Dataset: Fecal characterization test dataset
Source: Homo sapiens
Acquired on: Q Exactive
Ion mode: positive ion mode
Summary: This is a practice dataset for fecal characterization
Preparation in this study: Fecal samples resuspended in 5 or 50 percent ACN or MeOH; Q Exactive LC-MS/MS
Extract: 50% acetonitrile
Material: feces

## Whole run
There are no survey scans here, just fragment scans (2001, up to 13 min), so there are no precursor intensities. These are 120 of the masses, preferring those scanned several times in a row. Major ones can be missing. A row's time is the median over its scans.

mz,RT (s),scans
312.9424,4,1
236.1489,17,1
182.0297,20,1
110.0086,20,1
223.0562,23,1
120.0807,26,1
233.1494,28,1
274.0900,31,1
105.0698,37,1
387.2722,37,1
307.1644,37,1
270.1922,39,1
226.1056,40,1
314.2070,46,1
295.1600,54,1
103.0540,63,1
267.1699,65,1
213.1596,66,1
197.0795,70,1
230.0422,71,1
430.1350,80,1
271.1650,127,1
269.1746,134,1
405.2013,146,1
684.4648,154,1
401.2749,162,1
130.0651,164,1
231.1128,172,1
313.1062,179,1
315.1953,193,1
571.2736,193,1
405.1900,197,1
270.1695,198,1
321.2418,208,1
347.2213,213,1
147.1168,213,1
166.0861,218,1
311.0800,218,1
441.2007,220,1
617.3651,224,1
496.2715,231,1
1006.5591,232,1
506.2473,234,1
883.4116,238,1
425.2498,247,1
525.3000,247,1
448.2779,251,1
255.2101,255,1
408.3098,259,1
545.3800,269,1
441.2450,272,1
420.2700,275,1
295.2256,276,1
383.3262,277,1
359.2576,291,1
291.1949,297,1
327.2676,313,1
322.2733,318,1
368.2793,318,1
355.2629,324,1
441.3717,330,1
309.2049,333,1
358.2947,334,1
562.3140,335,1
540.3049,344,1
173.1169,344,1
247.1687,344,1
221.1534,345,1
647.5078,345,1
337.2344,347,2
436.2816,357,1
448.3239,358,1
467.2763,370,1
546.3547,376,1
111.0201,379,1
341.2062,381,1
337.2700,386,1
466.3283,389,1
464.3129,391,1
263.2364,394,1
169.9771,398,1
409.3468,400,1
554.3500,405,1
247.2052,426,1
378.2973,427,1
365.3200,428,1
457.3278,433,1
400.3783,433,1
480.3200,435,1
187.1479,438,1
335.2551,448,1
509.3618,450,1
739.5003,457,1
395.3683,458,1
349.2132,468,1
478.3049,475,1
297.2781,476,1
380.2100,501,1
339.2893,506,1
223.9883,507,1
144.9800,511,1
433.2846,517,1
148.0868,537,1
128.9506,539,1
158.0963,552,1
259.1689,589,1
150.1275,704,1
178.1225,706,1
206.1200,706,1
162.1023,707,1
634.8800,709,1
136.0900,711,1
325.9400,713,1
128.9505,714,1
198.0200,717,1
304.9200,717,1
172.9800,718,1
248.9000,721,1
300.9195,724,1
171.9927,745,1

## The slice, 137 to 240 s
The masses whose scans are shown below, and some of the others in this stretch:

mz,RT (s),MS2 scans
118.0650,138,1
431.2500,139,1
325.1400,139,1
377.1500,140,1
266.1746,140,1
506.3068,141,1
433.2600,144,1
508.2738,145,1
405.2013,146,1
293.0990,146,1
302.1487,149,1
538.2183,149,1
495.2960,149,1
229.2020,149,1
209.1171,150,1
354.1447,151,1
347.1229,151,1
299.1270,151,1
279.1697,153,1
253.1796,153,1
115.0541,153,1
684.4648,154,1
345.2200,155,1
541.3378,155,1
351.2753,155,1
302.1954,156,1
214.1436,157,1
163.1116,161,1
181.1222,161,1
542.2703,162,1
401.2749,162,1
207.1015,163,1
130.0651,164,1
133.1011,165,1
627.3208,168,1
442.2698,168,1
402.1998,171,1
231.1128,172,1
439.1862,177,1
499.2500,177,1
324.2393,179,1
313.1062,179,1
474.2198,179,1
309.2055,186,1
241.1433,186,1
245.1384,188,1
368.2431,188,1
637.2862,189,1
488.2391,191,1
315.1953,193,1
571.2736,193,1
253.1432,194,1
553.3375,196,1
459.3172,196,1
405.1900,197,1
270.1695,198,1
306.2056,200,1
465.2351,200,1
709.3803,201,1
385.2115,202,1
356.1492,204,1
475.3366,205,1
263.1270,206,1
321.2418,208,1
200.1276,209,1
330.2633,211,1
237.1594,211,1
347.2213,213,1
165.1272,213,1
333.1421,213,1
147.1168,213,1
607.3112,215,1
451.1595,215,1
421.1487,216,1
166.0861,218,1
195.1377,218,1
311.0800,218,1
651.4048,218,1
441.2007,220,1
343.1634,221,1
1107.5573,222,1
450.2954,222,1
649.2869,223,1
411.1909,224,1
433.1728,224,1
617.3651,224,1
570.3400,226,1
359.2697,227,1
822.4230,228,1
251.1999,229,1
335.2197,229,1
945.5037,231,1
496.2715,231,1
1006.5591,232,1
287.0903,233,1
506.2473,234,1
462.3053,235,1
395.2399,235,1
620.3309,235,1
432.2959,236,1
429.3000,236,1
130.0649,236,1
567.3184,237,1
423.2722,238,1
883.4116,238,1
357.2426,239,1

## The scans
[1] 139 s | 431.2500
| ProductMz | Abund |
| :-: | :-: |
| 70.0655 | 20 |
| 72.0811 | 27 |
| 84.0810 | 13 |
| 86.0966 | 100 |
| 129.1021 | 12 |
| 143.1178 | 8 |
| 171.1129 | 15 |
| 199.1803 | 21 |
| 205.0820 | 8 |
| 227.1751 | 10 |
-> Tentatively CCC(C)C(N)C(=O)NC(C)C(=O)NC(C(=O)NC(CCC(=O)O)C(=O)O)C(C)C or a related isomer (C19H34N4O7, [M+H]+).
Fragment ions:
- 70.0655 C4H8N+
- 72.0811 C4H10N+
- 84.0810 C5H10N+
- 86.0966 C5H12N+
- 129.1021 C6H13N2O+
- 143.1178 C7H15N2O+
- 171.1129 C8H15N2O2+
- 199.1803 C11H23N2O+
- 205.0820 C7H13N2O5+
- 227.1751 C12H23N2O2+

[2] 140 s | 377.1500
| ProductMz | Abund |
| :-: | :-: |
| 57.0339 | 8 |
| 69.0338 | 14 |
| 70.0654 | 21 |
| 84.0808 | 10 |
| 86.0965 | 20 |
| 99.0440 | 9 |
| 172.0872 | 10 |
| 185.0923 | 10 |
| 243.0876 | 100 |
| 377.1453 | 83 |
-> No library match. No formula scored well. Small ions: 99.0440 C5H7O2+, 86.0965 C5H12N+, 84.0808 C5H10N+, 70.0654 C4H8N+, 69.0338 C4H5O+, 57.0339 C3H5O+. Commonly read as 86.0965 (leucine or isoleucine immonium), 70.0654 (proline immonium), though other structures fit.

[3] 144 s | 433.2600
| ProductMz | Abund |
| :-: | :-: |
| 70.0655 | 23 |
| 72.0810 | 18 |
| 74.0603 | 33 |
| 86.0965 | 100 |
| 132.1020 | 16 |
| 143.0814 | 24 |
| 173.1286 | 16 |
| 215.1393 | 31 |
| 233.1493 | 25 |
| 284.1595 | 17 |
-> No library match. No formula scored well. Small ions: 173.1286 C8H17N2O2+, 143.0814 C6H11N2O2+, 132.1020 C6H14NO2+, 86.0965 C5H12N+, 74.0603 C3H8NO+, 72.0810 C4H10N+, 70.0655 C4H8N+. Commonly read as 86.0965 (leucine or isoleucine immonium), 70.0655 (proline immonium), though other structures fit.

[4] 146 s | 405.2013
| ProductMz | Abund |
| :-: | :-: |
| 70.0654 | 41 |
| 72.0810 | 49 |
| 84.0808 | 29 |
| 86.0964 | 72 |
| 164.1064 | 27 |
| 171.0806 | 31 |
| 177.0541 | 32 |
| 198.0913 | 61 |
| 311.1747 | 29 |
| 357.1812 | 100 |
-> Composition C21H29N2O6+; not identified further. A better scan would help confirm this.
Fragment ions:
- 70.0654 C4H8N+
- 72.0810 C4H10N+
- 84.0808 C5H10N+
- 86.0964 C5H12N+
- 164.1064 C10H14NO+
- 171.0806 C12H11O+
- 177.0541 C10H9O3+
- 198.0913 C13H12NO+
- 311.1747 C19H23N2O2+
- 357.1812 C20H25N2O4+

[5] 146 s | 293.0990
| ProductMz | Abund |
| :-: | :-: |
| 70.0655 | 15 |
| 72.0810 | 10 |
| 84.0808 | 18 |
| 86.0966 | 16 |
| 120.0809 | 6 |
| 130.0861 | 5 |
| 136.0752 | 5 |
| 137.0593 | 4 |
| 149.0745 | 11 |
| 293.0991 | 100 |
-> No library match. No formula scored well. Small ions: 130.0861 C6H12NO2+, 86.0966 C5H12N+, 84.0808 C5H10N+, 72.0810 C4H10N+, 70.0655 C4H8N+. Commonly read as 86.0966 (leucine or isoleucine immonium), 84.0808 (lysine or pipecolate immonium), 70.0655 (proline immonium), though other structures fit.

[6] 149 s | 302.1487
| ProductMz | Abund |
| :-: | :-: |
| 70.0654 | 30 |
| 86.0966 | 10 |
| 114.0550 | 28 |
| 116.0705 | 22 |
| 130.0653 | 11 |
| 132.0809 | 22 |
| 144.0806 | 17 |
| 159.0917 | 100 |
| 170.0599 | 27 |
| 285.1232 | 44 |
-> C16H19N3O3, [M+H]+: trp-pro or an isomer (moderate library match). NC(Cc1c[nH]c2ccccc12)C(=O)N1CCCC1C(=O)O. Belongs to Carboxylic acids and derivatives.
Fragment ions:
- 132.0809 C9H10N+
- 144.0806 C10H10N+
- 159.0917 C10H11N2+
- 170.0599 C11H8NO+
- 285.1232 C16H17N2O3+

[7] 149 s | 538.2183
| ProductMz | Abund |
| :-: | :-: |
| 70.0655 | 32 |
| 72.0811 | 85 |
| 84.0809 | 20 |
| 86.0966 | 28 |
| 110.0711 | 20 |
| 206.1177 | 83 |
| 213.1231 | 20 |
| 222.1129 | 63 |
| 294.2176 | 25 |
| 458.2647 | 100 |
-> Ion C25H36N3O8S+, likely [M+H]+ of C25H35N3O8S; structure open.
Fragment ions:
- 70.0655 C4H8N+
- 72.0811 C4H10N+
- 84.0809 C5H10N+
- 86.0966 C5H12N+
- 110.0711 C5H8N3+
- 206.1177 C12H16NO2+
- 213.1231 C10H17N2O3+
- 222.1129 C12H16NO3+
- 294.2176 C16H28N3O2+
- 458.2647 C25H36N3O5+

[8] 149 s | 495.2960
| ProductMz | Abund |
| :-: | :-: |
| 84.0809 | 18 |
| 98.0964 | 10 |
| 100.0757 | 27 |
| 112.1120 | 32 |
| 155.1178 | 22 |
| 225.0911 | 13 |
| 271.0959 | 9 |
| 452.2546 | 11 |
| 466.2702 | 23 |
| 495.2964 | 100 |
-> Ion C28H39N4O4+, likely [M+H]+ of C28H38N4O4; structure open. Class: Macrolactams.
Fragment ions:
- 84.0809 C5H10N+
- 98.0964 C6H12N+
- 100.0757 C5H10NO+
- 112.1120 C7H14N+
- 155.1178 C8H15N2O+
- 225.0911 C15H13O2+
- 271.0959 C16H15O4+
- 452.2546 C26H34N3O4+
- 466.2702 C27H36N3O4+
- 495.2964 C28H39N4O4+ precursor
Possible structures for C28H38N4O4 [M+H]+ (probability):
- O=C1CC2NCCCNCCCCN(CCCN1)C(=O)CCc1ccc(O)c(c1)Oc1ccc2cc1 (in silico) 0.18
- other 0.82

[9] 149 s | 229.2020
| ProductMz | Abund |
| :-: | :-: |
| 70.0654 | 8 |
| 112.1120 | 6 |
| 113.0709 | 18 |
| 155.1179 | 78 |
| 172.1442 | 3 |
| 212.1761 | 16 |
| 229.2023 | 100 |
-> Ion C11H25N4O+, likely [M+H]+ of C11H24N4O; structure open.
Fragment ions:
- 70.0654 C4H8N+
- 112.1120 C7H14N+
- 113.0709 C5H9N2O+
- 155.1179 C8H15N2O+
- 172.1442 C8H18N3O+
- 212.1761 C11H22N3O+
- 229.2023 C11H25N4O+ precursor
Possible structures for C11H24N4O [M+H]+ (probability):
- NCCCNCCCCN1CCCNC1=O (in silico) 0.15
- N-(3-aminopropyl)-N'-(3-isocyanatopropyl)butane-1,4-diamine, NCCCNCCCCNCCCN=C=O 0.03
- other 0.82

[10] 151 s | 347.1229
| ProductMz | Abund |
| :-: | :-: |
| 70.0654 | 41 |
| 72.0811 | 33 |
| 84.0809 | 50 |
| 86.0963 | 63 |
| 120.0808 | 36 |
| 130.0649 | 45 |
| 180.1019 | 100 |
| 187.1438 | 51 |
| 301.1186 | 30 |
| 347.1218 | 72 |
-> Tentative composition C17H19N2O6+.
Fragment ions:
- 70.0654 C4H8N+
- 72.0811 C4H10N+
- 84.0809 C5H10N+
- 86.0963 C5H12N+
- 120.0808 C8H10N+
- 130.0649 C9H8N+
- 180.1019 C10H14NO2+
- 301.1186 C16H17N2O4+
- 347.1218 C17H19N2O6+ precursor

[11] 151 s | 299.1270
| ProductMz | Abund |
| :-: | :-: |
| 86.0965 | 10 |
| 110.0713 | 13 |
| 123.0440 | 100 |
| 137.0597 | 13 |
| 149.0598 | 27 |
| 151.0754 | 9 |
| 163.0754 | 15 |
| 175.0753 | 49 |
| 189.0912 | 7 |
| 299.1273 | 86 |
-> Composition C18H19O4+; not identified further.
Fragment ions:
- 123.0440 C7H7O2+
- 137.0597 C8H9O2+
- 149.0598 C9H9O2+
- 151.0754 C9H11O2+
- 163.0754 C10H11O2+
- 175.0753 C11H11O2+
- 189.0912 C12H13O2+
- 299.1273 C18H19O4+ precursor

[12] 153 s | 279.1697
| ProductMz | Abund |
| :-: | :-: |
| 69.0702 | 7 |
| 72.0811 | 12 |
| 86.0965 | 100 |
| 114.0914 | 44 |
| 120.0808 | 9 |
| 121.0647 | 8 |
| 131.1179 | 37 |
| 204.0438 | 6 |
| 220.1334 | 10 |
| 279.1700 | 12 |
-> Ion C15H23N2O3+, likely [M+H]+ of C15H22N2O3; structure open. Class: Carboxylic acids and derivatives.
Fragment ions:
- 69.0702 C5H9+
- 72.0811 C4H10N+
- 86.0965 C5H12N+
- 114.0914 C6H12NO+
- 120.0808 C8H10N+
- 121.0647 C8H9O+
- 131.1179 C6H15N2O+
- 220.1334 C13H18NO2+
- 279.1700 C15H23N2O3+ precursor
Possible structures for C15H22N2O3 [M+H]+ (probability):
- H-Ile-Phe, CCC(C)C(N)C(=O)NC(Cc1ccccc1)C(=O)O 0.16
- H-Leu-Phe-OH, CC(C)CC(N)C(=O)NC(Cc1ccccc1)C(=O)O 0.12
- other 0.72

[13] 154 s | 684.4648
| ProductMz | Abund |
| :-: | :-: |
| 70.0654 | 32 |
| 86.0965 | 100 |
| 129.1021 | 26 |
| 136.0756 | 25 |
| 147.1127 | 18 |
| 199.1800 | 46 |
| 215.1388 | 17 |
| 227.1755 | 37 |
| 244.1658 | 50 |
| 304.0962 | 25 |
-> Ion C33H62N7O8+, likely [M+H]+ of C33H61N7O8; structure open.
Fragment ions:
- 70.0654 C4H8N+
- 86.0965 C5H12N+
- 129.1021 C6H13N2O+
- 136.0756 C8H10NO+
- 147.1127 C6H15N2O2+
- 199.1800 C11H23N2O+
- 215.1388 C10H19N2O3+
- 227.1755 C12H23N2O2+
- 244.1658 C11H22N3O3+
- 304.0962 C19H14NO3+

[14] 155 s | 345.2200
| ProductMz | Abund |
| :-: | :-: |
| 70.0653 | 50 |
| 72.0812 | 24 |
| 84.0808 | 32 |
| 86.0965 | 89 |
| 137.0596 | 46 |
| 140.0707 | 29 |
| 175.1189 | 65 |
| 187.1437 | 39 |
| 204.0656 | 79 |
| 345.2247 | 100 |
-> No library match. No formula scored well. Small ions: 140.0707 C7H10NO2+, 86.0965 C5H12N+, 84.0808 C5H10N+, 72.0812 C4H10N+, 70.0653 C4H8N+. Commonly read as 86.0965 (leucine or isoleucine immonium), 84.0808 (lysine or pipecolate immonium), 70.0653 (proline immonium), though other structures fit.

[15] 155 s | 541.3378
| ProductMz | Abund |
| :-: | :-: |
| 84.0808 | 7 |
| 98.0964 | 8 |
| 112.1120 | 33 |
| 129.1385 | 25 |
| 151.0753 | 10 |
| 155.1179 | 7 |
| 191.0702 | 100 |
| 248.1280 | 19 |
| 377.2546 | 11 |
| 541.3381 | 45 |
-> Ion C30H45N4O5+, likely [M+H]+ of C30H44N4O5; structure open.
Fragment ions:
- 84.0808 C5H10N+
- 98.0964 C6H12N+
- 112.1120 C7H14N+
- 129.1385 C7H17N2+
- 151.0753 C9H11O2+
- 155.1179 C8H15N2O+
- 191.0702 C11H11O3+
- 248.1280 C14H18NO3+
- 377.2546 C20H33N4O3+
- 541.3381 C30H45N4O5+ precursor

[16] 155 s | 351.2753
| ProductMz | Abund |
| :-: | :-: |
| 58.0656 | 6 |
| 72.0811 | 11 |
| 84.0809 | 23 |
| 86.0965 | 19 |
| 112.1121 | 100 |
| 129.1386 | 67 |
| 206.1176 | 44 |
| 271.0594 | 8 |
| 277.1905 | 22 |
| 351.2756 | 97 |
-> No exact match. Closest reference: FA 8:2;O amide of spermine ([M+H-H2O]+ 323.2805), shifted by +27.9949 (+CO). Ion formula C19H35N4O2+. Treat the relationship as a lead only.
Fragment ions:
- 58.0656 C3H8N+
- 72.0811 C4H10N+
- 84.0809 C5H10N+
- 112.1121 C7H14N+
- 129.1386 C7H17N2+
- 206.1176 C12H16NO2+
- 277.1905 C16H25N2O2+
- 351.2756 C19H35N4O2+ precursor

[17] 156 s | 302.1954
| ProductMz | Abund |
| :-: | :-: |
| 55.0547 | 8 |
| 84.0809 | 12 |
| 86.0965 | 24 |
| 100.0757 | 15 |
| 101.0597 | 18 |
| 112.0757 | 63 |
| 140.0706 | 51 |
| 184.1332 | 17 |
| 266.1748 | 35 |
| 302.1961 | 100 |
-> Ion C15H28NO5+, likely [M+H]+ of C15H27NO5; structure open.
Fragment ions:
- 55.0547 C4H7+
- 84.0809 C5H10N+
- 86.0965 C5H12N+
- 100.0757 C5H10NO+
- 101.0597 C5H9O2+
- 112.0757 C6H10NO+
- 140.0706 C7H10NO2+
- 184.1332 C10H18NO2+
- 266.1748 C15H24NO3+
- 302.1961 C15H28NO5+ precursor

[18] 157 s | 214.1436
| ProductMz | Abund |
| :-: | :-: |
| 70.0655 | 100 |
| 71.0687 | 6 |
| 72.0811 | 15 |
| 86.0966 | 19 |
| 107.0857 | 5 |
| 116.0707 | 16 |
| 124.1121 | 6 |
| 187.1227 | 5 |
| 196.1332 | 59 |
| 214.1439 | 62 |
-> Composition C11H20NO3+; not identified further.
Fragment ions:
- 70.0655 C4H8N+
- 72.0811 C4H10N+
- 86.0966 C5H12N+
- 107.0857 C8H11+
- 116.0707 C5H10NO2+
- 124.1121 C8H14N+
- 196.1332 C11H18NO2+
- 214.1439 C11H20NO3+ precursor

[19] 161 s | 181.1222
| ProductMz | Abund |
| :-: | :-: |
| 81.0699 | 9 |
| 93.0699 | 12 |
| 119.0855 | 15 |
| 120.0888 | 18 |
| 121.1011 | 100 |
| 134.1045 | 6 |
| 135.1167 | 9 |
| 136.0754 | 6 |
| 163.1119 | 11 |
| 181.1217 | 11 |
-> Ion C11H17O2+, likely [M+H]+ of C11H16O2; structure open.
Fragment ions:
- 81.0699 C6H9+
- 93.0699 C7H9+
- 119.0855 C9H11+
- 121.1011 C9H13+
- 135.1167 C10H15+
- 163.1119 C11H15O+
- 181.1217 C11H17O2+ precursor

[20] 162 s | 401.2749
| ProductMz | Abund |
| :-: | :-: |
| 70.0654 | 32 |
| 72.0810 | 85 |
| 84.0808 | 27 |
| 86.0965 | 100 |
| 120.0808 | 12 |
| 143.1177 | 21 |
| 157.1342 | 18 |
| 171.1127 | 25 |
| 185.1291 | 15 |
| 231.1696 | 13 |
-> Tentatively CCC(C)C(NC(=O)C(NC(=O)C(C)NC(=O)C(N)C(C)C)C(C)C)C(=O)O or a related isomer (C19H36N4O5, [M+H]+).
Fragment ions:
- 70.0654 C4H8N+
- 72.0810 C4H10N+
- 84.0808 C5H10N+
- 86.0965 C5H12N+
- 120.0808 C8H10N+
- 143.1177 C7H15N2O+
- 157.1342 C8H17N2O+
- 171.1127 C8H15N2O2+
- 185.1291 C9H17N2O2+
- 231.1696 C11H23N2O3+

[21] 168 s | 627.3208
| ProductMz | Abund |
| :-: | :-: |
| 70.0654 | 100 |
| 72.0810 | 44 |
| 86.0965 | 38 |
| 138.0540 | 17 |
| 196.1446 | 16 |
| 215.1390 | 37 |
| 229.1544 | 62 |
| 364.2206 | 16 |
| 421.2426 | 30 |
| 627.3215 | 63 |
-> Ion C27H48N4NaO11+, likely [M+Na]+ of C27H48N4O11; structure open. Another ion of the same compound would help confirm this.
Fragment ions:
- 70.0654 C4H8N+
- 72.0810 C4H10N+
- 86.0965 C5H12N+
- 138.0540 C7H8NO2+
- 196.1446 C10H18N3O+
- 215.1390 C10H19N2O3+
- 229.1544 C11H21N2O3+
- 364.2206 C17H31N3NaO4+
- 627.3215 C27H48N4NaO11+ precursor

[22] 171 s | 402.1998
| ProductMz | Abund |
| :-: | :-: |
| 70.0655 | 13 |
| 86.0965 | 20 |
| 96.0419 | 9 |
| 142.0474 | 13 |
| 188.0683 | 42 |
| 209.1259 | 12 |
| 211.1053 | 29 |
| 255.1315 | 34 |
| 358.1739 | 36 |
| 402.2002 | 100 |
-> Ion C19H29N3NaO5+, likely [M+Na]+ of C19H29N3O5; structure open.
Fragment ions:
- 70.0655 C4H8N+
- 86.0965 C5H12N+
- 96.0419 C3H7NNaO+
- 142.0474 C4H9NNaO3+
- 188.0683 C9H11NNaO2+
- 209.1259 C9H18N2NaO2+
- 211.1053 C8H16N2NaO3+
- 255.1315 C10H20N2NaO4+
- 358.1739 C17H25N3NaO4+
- 402.2002 C19H29N3NaO5+ precursor
Possible structures for C19H29N3O5 [M+Na]+ (probability):
- Thr-Ile-Phe, CCC(C)C(NC(=O)C(N)C(C)O)C(=O)NC(Cc1ccccc1)C(=O)O 0.11
- other 0.89

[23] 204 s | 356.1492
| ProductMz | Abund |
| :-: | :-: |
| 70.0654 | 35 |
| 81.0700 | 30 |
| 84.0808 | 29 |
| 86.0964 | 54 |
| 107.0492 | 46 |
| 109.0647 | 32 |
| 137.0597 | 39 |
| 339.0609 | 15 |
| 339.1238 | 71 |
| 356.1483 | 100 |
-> Tentative composition C20H22NO5+. A better scan would help confirm this.
Fragment ions:
- 70.0654 C4H8N+
- 81.0700 C6H9+
- 84.0808 C5H10N+
- 86.0964 C5H12N+
- 107.0492 C7H7O+
- 109.0647 C7H9O+
- 137.0597 C8H9O2+
- 339.1238 C20H19O5+
- 356.1483 C20H22NO5+ precursor

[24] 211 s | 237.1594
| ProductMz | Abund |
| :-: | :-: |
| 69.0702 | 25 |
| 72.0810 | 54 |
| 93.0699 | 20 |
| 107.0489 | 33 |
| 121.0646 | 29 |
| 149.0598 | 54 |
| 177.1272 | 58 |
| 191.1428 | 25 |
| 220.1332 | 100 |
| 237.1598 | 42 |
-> Tentative composition C13H21N2O2+.
Fragment ions:
- 69.0702 C5H9+
- 72.0810 C4H10N+
- 93.0699 C7H9+
- 107.0489 C7H7O+
- 121.0646 C8H9O+
- 149.0598 C9H9O2+
- 177.1272 C12H17O+
- 220.1332 C13H18NO2+
- 237.1598 C13H21N2O2+ precursor
Possible structures for C13H20N2O2 [M+H]+ (probability):
- N-(4-aminobutyl)-3-(4-hydroxyphenyl)propanimidic acid, NCCCCNC(=O)CCc1ccc(O)cc1 0.31
- NCCCCNC(=O)CCc1cccc(O)c1 (in silico) 0.09
- methyl 4-[(4-aminobutylamino)methyl]benzoate, COC(=O)c1ccc(CNCCCCN)cc1 0.07
- other 0.53

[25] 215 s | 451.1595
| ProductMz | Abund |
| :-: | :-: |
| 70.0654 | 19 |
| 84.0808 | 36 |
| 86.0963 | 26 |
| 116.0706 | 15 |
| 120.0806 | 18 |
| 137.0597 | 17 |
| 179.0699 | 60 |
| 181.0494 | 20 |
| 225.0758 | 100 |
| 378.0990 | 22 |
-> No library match. Candidate ion formulas, none certain: C23H23N4O6+, score 0.09. Small ions: 120.0806 C8H10N+, 116.0706 C5H10NO2+, 86.0963 C5H12N+, 84.0808 C5H10N+, 70.0654 C4H8N+. Commonly read as 120.0806 (phenylalanine immonium), 86.0963 (leucine or isoleucine immonium), 84.0808 (lysine or pipecolate immonium), though other structures fit.

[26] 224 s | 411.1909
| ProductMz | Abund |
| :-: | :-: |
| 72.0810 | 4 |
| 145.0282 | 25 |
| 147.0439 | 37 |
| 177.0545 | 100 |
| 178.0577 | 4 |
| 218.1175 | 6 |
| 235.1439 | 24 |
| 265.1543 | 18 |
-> Likely COc1cc(C=CC(=O)NCCCCNC(=O)C=Cc2ccc(O)cc2)ccc1O (C23H26N2O5, [M+H]+). Class: Cinnamic acids and derivatives.
Fragment ions:
- 72.0810 C4H10N+
- 145.0282 C9H5O2+
- 147.0439 C9H7O2+ coumaroyl acylium
- 177.0545 C10H9O3+ feruloyl acylium
- 218.1175 C13H16NO2+ (piece *CCCCNC(=O)C=Cc1ccc(O)cc1)
- 235.1439 C13H19N2O2+ (piece *NCCCCNC(=O)C=Cc1ccc(O)cc1)
- 265.1543 C14H21N2O3+
Possible structures for C23H26N2O5 [M+H]+ (probability):
- COc1cc(C=CC(=O)NCCCCNC(=O)C=Cc2ccc(O)cc2)ccc1O 0.73
- Coumaroyl feruloylputrescine, COc1cc(C=CC(=O)N(CCCCN)C(=O)C=Cc2ccc(O)cc2)ccc1O 0.04
- other 0.23

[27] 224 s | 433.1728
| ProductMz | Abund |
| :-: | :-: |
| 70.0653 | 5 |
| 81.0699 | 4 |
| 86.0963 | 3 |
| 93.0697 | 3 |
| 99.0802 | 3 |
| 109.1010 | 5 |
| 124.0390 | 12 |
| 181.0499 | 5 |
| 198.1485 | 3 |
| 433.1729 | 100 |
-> Appears at about the same time as scan 26, and the two masses fit one molecule, C23H26N2O5, as [M+H]+ there and [M+Na]+ here. [M+Na]+ of C23H26N2O5; best candidate, uncertain: COc1cc(C=CC(=O)NCCCCNC(=O)C=Cc2ccc(O)cc2)ccc1O. Class: Cinnamic acids and derivatives. Another ion of the same compound would help confirm this.
Fragment ions:
- 70.0653 C4H8N+
- 81.0699 C6H9+
- 86.0963 C5H12N+
- 93.0697 C7H9+
- 99.0802 C6H11O+
- 109.1010 C8H13+
- 124.0390 C6H6NO2+
- 181.0499 C9H9O4+
- 198.1485 C11H20NO2+
- 433.1729 C23H26N2NaO5+ precursor

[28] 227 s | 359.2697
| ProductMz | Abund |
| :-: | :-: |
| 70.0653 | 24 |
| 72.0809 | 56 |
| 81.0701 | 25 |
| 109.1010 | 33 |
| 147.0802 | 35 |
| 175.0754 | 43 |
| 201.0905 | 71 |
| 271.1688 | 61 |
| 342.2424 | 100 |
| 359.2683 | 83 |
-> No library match. Candidate ion formulas, none certain: C22H35N2O2+, score 0.85. Top candidate: [M+H]+ of C22H34N2O2. Under C22H35N2O2+: assigned product ions: 342.2424 C22H32NO2+, 271.1688 C18H23O2+, 201.0905 C13H13O2+, 175.0754 C11H11O2+, 147.0802 C10H11O+, 109.1010 C8H13+, 81.0701 C6H9+, 72.0809 C4H10N+, 70.0653 C4H8N+.

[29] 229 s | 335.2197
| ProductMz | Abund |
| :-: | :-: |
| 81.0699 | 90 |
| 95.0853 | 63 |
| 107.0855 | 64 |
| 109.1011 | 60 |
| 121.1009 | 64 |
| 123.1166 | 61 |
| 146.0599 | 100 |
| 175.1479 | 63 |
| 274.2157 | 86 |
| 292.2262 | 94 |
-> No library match. No formula scored well. Small ions: 123.1166 C9H15+, 121.1009 C9H13+, 109.1011 C8H13+, 107.0855 C8H11+, 95.0853 C7H11+, 81.0699 C6H9+.

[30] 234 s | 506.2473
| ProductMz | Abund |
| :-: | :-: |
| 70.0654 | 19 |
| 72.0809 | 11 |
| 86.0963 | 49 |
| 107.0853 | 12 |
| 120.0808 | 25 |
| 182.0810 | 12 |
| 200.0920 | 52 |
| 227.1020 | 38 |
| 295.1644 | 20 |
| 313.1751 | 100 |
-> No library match. No formula scored well. Small ions: 120.0808 C8H10N+, 107.0853 C8H11+, 86.0963 C5H12N+, 72.0809 C4H10N+, 70.0654 C4H8N+. Commonly read as 120.0808 (phenylalanine immonium), 86.0963 (leucine or isoleucine immonium), 70.0654 (proline immonium), though other structures fit.

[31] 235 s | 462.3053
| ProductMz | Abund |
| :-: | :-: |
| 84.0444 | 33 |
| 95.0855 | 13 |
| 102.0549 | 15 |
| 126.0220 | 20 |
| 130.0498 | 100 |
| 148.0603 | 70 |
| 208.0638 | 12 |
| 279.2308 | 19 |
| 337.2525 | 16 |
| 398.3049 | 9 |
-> Ion C23H44NO8+, likely [M+H]+ of C23H43NO8; structure open.
Fragment ions:
- 84.0444 C4H6NO+
- 95.0855 C7H11+
- 102.0549 C4H8NO2+
- 130.0498 C5H8NO3+
- 148.0603 C5H10NO4+
- 279.2308 C18H31O2+
Possible structures for C23H43NO8 [M+H]+ (probability):
- O=C(O)CCC(NC(=O)CCCCCCCC(O)C(O)CCCCCCCCO)C(=O)O (in silico) 0.15
- other 0.85

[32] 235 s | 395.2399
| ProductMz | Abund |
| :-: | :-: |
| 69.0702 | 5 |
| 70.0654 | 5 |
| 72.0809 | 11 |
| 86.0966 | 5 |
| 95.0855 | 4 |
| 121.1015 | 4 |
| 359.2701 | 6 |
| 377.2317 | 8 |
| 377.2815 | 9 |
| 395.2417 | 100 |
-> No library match. No formula scored well. Small ions: 121.1015 C9H13+, 95.0855 C7H11+, 86.0966 C5H12N+, 72.0809 C4H10N+, 70.0654 C4H8N+, 69.0702 C5H9+. Commonly read as 86.0966 (leucine or isoleucine immonium), 70.0654 (proline immonium), though other structures fit.

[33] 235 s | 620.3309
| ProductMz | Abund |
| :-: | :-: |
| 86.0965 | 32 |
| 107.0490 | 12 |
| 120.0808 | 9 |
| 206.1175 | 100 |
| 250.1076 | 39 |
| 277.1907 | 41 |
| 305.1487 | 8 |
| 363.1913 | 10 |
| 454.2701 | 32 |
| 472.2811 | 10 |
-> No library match. No formula scored well. Small ions: 120.0808 C8H10N+, 107.0490 C7H7O+, 86.0965 C5H12N+. Commonly read as 86.0965 (leucine or isoleucine immonium), though other structures fit.

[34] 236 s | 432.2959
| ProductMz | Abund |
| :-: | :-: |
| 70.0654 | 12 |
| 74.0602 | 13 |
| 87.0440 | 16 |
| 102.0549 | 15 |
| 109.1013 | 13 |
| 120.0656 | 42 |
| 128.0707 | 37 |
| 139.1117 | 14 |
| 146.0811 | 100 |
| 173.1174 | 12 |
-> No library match. Candidate ion formulas, none certain: C22H42NO7+, score 0.61. Under C22H42NO7+: assigned product ions: 173.1174 C9H17O3+, 146.0811 C6H12NO3+, 139.1117 C9H15O+, 128.0707 C6H10NO2+, 120.0656 C4H10NO3+, 109.1013 C8H13+, 102.0549 C4H8NO2+, 87.0440 C4H7O2+, 74.0602 C3H8NO+, 70.0654 C4H8N+.

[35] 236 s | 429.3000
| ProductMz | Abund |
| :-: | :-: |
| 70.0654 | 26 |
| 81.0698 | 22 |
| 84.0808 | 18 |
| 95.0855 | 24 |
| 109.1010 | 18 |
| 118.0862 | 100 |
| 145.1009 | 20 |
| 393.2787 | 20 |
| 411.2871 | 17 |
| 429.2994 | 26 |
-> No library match. No formula scored well. Neutral losses: 2 H2O to 393.2787. Small ions: 145.1009 C11H13+, 118.0862 C5H12NO2+, 109.1010 C8H13+, 95.0855 C7H11+, 84.0808 C5H10N+, 81.0698 C6H9+, 70.0654 C4H8N+. Commonly read as 84.0808 (lysine or pipecolate immonium), 70.0654 (proline immonium), though other structures fit.

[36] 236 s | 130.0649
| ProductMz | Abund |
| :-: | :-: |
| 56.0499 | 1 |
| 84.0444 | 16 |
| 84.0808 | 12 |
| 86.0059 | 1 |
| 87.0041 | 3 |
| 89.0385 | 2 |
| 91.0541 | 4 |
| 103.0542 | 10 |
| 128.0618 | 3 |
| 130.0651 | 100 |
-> Tentative composition C9H8N+.

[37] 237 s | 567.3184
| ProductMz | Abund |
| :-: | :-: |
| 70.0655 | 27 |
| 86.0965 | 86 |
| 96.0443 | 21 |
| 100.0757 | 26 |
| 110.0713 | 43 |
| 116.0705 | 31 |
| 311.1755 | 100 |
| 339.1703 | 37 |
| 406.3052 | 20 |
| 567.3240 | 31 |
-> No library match. No formula scored well. Small ions: 116.0705 C5H10NO2+, 110.0713 C5H8N3+, 100.0757 C5H10NO+, 96.0443 C5H6NO+, 86.0965 C5H12N+, 70.0655 C4H8N+. Commonly read as 110.0713 (histidine immonium), 70.0655 (proline immonium), though other structures fit.

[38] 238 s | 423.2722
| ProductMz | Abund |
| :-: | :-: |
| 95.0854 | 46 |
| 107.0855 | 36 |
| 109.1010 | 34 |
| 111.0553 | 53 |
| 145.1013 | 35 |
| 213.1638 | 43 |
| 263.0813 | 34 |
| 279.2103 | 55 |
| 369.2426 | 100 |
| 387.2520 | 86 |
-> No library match. No formula scored well. Neutral losses: 2 H2O to 387.2520. Small ions: 145.1013 C11H13+, 111.0553 C5H7N2O+, 109.1010 C8H13+, 107.0855 C8H11+, 95.0854 C7H11+.

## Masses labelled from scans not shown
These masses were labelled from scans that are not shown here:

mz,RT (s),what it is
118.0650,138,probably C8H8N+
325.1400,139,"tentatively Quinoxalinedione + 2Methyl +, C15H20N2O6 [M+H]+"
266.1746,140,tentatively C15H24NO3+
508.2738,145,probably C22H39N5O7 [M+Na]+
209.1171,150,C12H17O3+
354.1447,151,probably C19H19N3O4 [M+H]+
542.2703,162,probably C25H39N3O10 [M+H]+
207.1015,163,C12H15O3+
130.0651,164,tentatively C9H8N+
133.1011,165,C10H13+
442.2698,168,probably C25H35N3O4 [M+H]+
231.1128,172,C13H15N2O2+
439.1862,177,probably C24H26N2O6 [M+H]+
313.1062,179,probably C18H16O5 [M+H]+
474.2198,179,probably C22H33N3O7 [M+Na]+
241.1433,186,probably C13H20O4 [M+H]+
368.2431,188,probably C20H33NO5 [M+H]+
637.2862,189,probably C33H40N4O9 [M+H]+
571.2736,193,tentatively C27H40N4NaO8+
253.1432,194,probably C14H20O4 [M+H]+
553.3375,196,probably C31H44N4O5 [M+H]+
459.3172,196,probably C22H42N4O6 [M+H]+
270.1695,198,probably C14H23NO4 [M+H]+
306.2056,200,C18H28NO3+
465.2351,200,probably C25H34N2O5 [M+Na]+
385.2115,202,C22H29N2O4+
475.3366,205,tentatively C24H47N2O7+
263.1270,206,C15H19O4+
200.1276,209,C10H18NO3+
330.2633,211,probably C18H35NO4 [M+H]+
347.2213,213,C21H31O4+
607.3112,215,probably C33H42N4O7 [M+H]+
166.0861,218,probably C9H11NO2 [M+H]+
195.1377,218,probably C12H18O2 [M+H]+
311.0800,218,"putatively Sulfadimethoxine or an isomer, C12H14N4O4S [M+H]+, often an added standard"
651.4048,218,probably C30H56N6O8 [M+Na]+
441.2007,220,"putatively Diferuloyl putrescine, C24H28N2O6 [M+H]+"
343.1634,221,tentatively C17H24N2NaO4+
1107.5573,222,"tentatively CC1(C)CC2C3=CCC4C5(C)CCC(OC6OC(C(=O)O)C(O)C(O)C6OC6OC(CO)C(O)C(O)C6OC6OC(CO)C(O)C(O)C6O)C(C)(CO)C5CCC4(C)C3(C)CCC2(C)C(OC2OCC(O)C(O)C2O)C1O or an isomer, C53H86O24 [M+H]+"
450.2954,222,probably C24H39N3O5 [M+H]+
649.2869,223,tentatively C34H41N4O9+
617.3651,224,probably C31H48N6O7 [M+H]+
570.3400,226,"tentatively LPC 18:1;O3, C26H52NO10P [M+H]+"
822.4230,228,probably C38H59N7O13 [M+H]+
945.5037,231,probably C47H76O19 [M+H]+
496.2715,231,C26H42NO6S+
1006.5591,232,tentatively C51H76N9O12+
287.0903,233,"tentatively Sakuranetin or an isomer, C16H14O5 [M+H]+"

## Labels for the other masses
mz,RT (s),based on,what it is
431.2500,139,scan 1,"tentatively CCC(C)C(N)C(=O)NC(C)C(=O)NC(C(=O)NC(CCC(=O)O)C(=O)O)C(C)C or an isomer, C19H34N4O7 [M+H]+"
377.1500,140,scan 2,no label
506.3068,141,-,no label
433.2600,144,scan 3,no label
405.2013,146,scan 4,probably C21H29N2O6+
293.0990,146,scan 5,no label
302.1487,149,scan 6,"tentatively trp-pro or an isomer, C16H19N3O3 [M+H]+"
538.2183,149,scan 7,probably C25H35N3O8S [M+H]+
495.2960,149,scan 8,probably C28H38N4O4 [M+H]+
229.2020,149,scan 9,probably C11H24N4O [M+H]+
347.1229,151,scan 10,tentatively C17H19N2O6+
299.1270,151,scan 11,C18H19O4+
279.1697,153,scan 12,probably C15H22N2O3 [M+H]+
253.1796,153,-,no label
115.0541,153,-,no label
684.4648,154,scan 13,probably C33H61N7O8 [M+H]+
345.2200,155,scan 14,no label
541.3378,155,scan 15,probably C30H44N4O5 [M+H]+
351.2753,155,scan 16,C19H35N4O2+
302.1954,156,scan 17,probably C15H27NO5 [M+H]+
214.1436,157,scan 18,C11H20NO3+
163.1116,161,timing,probably [M+H-H2O]+ of the molecule that gives 181.1222 (C11H16O2)
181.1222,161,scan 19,probably C11H16O2 [M+H]+
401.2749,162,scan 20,"tentatively CCC(C)C(NC(=O)C(NC(=O)C(C)NC(=O)C(N)C(C)C)C(C)C)C(=O)O or an isomer, C19H36N4O5 [M+H]+"
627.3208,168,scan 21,probably C27H48N4O11 [M+Na]+
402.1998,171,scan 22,probably C19H29N3O5 [M+Na]+
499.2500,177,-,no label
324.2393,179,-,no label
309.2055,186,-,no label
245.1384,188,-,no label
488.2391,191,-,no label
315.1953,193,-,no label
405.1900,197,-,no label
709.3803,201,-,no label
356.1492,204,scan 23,tentatively C20H22NO5+
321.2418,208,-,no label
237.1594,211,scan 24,tentatively C13H21N2O2+
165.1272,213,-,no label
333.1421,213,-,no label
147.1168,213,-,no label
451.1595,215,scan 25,no label
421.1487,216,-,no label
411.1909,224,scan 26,"likely COc1cc(C=CC(=O)NCCCCNC(=O)C=Cc2ccc(O)cc2)ccc1O, C23H26N2O5 [M+H]+"
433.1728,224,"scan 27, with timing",probably [M+Na]+ of the molecule that gives 411.1909 (C23H26N2O5)
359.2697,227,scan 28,no label
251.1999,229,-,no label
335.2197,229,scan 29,no label
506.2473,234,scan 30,no label
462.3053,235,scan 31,probably C23H43NO8 [M+H]+
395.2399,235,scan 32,no label
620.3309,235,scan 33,no label
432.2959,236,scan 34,no label
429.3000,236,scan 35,no label
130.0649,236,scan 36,tentatively C9H8N+
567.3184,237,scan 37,no label
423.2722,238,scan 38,no label
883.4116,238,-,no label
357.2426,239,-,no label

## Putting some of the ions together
- At 161 s, 2 masses probably come from one molecule, C11H16O2: 181.1222 [M+H]+ and 163.1116 [M+H-H2O]+.
- At 224 s, 2 masses probably come from one molecule, likely COc1cc(C=CC(=O)NCCCCNC(=O)C=Cc2ccc(O)cc2)ccc1O (C23H26N2O5): 411.1909 [M+H]+ and 433.1728 [M+Na]+.